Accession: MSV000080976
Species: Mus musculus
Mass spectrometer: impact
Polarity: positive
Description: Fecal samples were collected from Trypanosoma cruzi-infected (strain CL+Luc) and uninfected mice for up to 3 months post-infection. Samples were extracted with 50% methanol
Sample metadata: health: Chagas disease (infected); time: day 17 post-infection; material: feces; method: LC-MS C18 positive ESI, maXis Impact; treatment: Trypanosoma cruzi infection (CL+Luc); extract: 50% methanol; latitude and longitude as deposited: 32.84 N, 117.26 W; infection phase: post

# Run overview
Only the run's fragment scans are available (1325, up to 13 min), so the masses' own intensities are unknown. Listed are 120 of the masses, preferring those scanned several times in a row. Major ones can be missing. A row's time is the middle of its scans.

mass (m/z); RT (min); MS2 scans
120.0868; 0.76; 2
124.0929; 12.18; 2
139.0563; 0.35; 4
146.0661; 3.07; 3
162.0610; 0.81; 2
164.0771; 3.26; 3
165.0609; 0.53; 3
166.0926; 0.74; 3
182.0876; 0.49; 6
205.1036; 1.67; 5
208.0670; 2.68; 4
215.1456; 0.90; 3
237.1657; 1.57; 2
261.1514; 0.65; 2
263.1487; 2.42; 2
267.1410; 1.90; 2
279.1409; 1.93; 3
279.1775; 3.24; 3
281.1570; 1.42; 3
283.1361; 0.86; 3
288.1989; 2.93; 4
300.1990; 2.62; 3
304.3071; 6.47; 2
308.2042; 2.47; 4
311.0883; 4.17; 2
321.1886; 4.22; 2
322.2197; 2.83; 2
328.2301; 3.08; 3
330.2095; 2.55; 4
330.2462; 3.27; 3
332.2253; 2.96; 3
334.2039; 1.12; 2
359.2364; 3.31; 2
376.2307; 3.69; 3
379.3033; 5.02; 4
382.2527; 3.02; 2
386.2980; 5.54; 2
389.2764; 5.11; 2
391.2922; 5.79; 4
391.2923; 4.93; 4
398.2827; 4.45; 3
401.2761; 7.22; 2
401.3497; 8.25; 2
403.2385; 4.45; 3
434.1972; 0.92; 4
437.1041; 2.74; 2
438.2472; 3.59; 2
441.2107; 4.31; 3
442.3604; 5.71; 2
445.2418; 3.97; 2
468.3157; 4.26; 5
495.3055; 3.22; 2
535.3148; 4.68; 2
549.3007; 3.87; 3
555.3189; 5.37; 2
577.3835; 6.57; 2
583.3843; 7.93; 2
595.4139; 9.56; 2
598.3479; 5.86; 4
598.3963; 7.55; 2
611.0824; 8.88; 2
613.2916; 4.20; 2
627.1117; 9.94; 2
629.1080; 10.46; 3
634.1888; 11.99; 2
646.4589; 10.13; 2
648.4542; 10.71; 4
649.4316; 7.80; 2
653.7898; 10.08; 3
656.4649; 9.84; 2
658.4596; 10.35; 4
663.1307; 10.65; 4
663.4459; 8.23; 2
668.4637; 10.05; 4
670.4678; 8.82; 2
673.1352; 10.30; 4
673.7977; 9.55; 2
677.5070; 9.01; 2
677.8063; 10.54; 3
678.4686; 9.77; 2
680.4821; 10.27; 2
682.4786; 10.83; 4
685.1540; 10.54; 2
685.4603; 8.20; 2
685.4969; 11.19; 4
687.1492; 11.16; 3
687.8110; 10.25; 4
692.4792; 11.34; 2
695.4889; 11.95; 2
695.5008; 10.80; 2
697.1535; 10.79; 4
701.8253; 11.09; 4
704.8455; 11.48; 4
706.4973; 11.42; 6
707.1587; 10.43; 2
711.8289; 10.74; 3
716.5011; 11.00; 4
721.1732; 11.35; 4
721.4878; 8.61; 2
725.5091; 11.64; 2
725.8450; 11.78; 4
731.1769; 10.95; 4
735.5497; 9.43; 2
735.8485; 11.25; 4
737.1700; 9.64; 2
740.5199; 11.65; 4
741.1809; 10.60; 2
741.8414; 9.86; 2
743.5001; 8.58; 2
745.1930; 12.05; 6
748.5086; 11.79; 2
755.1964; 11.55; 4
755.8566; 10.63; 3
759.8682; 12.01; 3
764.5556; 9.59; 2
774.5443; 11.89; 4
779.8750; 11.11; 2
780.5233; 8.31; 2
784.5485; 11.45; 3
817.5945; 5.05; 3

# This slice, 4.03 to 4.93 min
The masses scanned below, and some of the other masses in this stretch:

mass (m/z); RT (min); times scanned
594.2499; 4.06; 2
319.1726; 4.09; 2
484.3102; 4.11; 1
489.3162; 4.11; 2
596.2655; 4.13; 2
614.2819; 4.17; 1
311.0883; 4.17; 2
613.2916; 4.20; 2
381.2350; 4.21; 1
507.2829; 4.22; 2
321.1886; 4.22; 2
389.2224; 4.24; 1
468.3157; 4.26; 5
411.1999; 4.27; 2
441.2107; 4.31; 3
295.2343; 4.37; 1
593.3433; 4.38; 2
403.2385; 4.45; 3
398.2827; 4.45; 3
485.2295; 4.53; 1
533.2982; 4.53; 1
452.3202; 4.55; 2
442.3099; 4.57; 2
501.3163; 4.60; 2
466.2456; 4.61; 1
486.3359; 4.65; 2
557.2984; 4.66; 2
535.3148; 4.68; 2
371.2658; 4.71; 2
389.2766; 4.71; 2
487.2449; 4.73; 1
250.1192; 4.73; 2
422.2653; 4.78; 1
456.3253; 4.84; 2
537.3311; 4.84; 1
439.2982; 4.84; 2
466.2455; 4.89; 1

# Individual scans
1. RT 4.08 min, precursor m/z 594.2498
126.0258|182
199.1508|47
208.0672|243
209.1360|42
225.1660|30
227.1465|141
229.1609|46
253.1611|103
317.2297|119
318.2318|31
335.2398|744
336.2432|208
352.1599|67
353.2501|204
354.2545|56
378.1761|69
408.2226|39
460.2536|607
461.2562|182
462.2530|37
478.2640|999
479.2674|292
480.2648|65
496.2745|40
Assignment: Ion C26H44NO10S2+, likely [M+H]+ of C26H43NO10S2; structure open. Class: Steroids and steroid derivatives.
Assigned peaks:
- 209.1360 = C13H21S+
- 229.1609 = C16H21O+
- 253.1611 = C18H21O+

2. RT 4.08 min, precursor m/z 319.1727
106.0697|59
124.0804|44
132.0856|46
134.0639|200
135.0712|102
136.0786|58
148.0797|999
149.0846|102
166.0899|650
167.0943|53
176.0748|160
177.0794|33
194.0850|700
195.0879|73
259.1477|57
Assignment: Formula candidates: C14H27N2O4S+ 0.17.

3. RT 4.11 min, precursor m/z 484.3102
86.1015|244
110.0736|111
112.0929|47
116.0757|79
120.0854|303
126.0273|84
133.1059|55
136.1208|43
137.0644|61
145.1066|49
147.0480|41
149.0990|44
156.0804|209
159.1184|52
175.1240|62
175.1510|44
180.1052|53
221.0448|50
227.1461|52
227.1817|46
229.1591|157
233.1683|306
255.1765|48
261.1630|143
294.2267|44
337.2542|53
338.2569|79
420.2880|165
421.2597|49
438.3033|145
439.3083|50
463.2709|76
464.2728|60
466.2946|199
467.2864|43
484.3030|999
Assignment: Losses from the precursor: NH3 to 467.2864, CH2O2 to 438.3033.

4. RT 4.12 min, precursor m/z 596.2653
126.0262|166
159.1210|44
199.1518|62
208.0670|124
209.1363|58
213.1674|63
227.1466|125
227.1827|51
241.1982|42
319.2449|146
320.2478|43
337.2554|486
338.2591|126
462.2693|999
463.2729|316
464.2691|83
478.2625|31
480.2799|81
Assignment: [M+H]+ of C26H45NO10S2; a weak lead is 3-Sulfocholyltaurine, CC(CCC(=O)NCCS(=O)(=O)O)C1CCC2C3C(O)CC4CC(OS(=O)(=O)O)CCC4(C)C3CC(O)C12C or something close to it.
Assigned peaks:
- 159.1210 = C9H19S+
- 199.1518 = C12H23S+
- 208.0670 = C7H14NO4S+
- 209.1363 = C13H21S+
- 213.1674 = C13H25S+
- 227.1466 = C13H23OS+
Possible structures for C26H45NO10S2 [M+H]+ (probability):
- 3-Sulfocholyltaurine, CC(CCC(=O)NCCS(=O)(=O)O)C1CCC2C3C(O)CC4CC(OS(=O)(=O)O)CCC4(C)C3CC(O)C12C 40%
- CC(CCC(=O)NCCS(=O)(=O)O)C1CCC2C3C(OS(=O)(=O)O)CC4CC(O)CCC4(C)C3CC(O)C12C 13%
- CC(CCC(=O)NCCS(=O)(=O)O)C1CCC2C3C(OS(=O)(=O)O)C(O)C4CC(O)CCC4(C)C3CCC12C 6%
- not listed 41%

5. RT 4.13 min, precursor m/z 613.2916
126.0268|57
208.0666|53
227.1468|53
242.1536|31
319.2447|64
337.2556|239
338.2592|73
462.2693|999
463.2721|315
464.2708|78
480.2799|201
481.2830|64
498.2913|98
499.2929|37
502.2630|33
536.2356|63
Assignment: Comes out with scan 4, and the two masses fit one molecule, C26H45NO10S2, as [M+H]+ there and [M+NH4]+ here. The ion is then C26H49N2O10S2+.
Assigned peaks:
- 208.0666 = C7H14NO4S+
- 227.1468 = C13H23OS+
- 498.2913 = C23H48NO6S2+
- 536.2356 = C24H42NO8S2+
Possible structures for C26H45NO10S2 [M+NH4]+ (probability):
- 3-Sulfocholyltaurine, CC(CCC(=O)NCCS(=O)(=O)O)C1CCC2C3C(O)CC4CC(OS(=O)(=O)O)CCC4(C)C3CC(O)C12C 42%
- CC(CCC(=O)NCCS(=O)(=O)O)C1CCC2C3C(OS(=O)(=O)O)CC4CC(O)CCC4(C)C3CC(O)C12C 6%
- not listed 52%

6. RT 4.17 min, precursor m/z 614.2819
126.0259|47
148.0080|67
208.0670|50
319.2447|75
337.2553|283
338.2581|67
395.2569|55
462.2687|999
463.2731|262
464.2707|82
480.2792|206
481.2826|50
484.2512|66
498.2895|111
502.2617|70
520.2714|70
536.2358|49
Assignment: Tentative composition C33H41N3NaO7+. This ion alone may not settle the call.
Assigned peaks:
- 319.2447 = C24H31+
- 462.2687 = C29H36NO4+
- 536.2358 = C27H35N3NaO7+

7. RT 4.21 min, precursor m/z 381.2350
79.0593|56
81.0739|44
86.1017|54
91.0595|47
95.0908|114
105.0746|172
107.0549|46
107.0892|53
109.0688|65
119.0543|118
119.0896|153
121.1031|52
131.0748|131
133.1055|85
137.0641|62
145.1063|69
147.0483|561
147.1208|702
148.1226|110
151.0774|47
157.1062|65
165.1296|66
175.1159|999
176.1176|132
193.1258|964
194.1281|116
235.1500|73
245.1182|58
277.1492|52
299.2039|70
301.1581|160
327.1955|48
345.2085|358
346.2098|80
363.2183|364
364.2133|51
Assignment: Unknown.

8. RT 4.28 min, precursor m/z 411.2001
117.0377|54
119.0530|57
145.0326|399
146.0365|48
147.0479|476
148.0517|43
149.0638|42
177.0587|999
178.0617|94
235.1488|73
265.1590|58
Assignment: Formula candidates: C17H35N2O5S2+ 0.12.

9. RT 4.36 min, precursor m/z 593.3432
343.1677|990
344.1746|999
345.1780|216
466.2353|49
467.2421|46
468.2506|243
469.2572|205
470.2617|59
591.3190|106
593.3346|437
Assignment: Ion C33H45N4O6+, likely [M+H]+ of C33H44N4O6; structure open. Class: Tetrapyrroles and derivatives.
Assigned peaks:
- 343.1677 = C19H23N2O4+
- 466.2353 = C26H32N3O5+
- 467.2421 = C28H35O6+
- 468.2506 = C26H34N3O5+
- 469.2572 = C28H37O6+
- 593.3346 = C33H45N4O6+ precursor
Possible structures for C33H44N4O6 [M+H]+ (probability):
- CCC1=C(C)C(=O)NC1CC1=NC(=Cc2[nH]c(CC3NC(=O)C(CC)C3C)c(C)c2CCC(=O)O)C(CCC(=O)O)=C1C (in silico) 12%
- CCC=C(C)C(Cc1[nH]c(C=C2N=C(CC3NC(=O)C(C)=C3CC)C(C)=C2CCC(=O)O)c(CCC(=O)O)c1C)NC=O 4%
- not listed 84%

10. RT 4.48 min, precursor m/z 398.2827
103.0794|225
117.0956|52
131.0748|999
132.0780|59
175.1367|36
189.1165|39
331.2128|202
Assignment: Formula candidates: C21H40N3O2S+ 0.17.

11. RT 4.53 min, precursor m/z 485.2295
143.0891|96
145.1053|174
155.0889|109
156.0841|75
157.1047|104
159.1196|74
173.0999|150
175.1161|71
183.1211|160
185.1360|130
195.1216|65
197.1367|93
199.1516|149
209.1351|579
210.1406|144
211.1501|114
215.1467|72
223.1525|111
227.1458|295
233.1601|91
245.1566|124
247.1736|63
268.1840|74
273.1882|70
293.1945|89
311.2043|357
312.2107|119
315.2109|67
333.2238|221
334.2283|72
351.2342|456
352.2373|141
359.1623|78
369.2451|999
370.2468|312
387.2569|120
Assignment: Tentative composition C24H38O8P+. Some main peaks are unassigned, so the spectrum may be mixed.

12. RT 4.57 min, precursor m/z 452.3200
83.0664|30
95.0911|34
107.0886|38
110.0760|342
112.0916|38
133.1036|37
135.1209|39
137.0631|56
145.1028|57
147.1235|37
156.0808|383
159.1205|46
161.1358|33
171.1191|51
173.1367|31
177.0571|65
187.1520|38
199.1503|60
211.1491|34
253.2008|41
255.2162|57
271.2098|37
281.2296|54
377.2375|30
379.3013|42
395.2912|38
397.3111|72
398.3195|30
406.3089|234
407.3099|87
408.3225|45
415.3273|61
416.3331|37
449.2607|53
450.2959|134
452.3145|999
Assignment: No annotation.

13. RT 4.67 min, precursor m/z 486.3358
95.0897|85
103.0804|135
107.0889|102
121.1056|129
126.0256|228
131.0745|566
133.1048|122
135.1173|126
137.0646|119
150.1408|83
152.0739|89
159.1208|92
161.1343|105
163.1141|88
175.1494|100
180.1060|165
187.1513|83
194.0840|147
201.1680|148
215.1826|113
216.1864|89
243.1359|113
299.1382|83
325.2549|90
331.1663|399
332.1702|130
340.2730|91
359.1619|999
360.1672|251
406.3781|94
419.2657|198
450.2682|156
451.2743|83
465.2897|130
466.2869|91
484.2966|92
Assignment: No annotation.

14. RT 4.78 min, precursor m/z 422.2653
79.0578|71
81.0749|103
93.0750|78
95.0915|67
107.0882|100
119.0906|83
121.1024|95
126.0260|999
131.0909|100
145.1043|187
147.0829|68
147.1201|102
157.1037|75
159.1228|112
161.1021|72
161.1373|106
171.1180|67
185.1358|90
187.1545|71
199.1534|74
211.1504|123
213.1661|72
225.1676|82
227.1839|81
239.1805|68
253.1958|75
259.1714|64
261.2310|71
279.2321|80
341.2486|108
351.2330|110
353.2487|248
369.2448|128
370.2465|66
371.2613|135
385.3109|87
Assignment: Unknown.

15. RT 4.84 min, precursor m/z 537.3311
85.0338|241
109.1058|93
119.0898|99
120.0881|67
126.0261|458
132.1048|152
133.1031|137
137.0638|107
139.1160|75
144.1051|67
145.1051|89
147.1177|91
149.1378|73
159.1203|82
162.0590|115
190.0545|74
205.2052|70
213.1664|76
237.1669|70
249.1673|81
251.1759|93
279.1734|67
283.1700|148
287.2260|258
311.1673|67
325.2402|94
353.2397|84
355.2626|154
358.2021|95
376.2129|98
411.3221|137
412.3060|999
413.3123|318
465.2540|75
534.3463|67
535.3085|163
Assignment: Not annotated.

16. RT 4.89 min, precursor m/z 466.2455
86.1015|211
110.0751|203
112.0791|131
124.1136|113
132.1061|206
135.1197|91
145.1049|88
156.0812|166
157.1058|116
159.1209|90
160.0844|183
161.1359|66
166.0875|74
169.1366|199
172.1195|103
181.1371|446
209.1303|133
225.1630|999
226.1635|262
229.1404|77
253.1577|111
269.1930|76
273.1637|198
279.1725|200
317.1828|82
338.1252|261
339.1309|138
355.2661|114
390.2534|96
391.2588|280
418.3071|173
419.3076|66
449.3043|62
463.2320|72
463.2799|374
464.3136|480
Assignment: No annotation.

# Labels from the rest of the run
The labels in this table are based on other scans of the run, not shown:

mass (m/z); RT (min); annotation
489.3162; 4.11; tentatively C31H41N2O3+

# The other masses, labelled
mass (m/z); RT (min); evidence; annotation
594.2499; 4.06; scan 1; probably C26H43NO10S2 [M+H]+
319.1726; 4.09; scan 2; unknown
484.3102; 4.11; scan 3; unknown
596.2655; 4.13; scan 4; tentatively 3-Sulfocholyltaurine or an isomer, C26H45NO10S2 [M+H]+
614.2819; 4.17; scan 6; tentatively C33H41N3NaO7+
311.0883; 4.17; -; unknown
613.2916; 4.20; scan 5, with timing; probably [M+NH4]+ of the molecule that gives 596.2655 (tentatively 3-Sulfocholyltaurine or an isomer)
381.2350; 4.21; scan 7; unknown
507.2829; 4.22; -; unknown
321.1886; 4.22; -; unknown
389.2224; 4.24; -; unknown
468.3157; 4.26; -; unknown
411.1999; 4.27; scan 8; unknown
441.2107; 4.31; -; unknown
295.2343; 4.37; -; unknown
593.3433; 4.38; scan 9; probably C33H44N4O6 [M+H]+
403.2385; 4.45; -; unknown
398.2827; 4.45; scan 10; unknown
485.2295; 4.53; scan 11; tentatively C24H38O8P+ (the spectrum may be mixed)
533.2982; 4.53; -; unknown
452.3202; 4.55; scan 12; unknown
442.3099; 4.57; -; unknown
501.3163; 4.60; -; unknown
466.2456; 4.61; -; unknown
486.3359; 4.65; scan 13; unknown
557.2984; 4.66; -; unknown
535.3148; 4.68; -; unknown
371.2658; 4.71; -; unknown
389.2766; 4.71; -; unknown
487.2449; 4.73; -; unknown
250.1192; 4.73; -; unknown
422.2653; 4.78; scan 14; unknown
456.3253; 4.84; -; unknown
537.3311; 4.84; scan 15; unknown
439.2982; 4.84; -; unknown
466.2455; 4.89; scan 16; unknown

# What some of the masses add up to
- At 4.13 min, 2 masses probably come from one molecule, tentatively 3-Sulfocholyltaurine or an isomer (C26H45NO10S2): 596.2655 [M+H]+ and 613.2916 [M+NH4]+.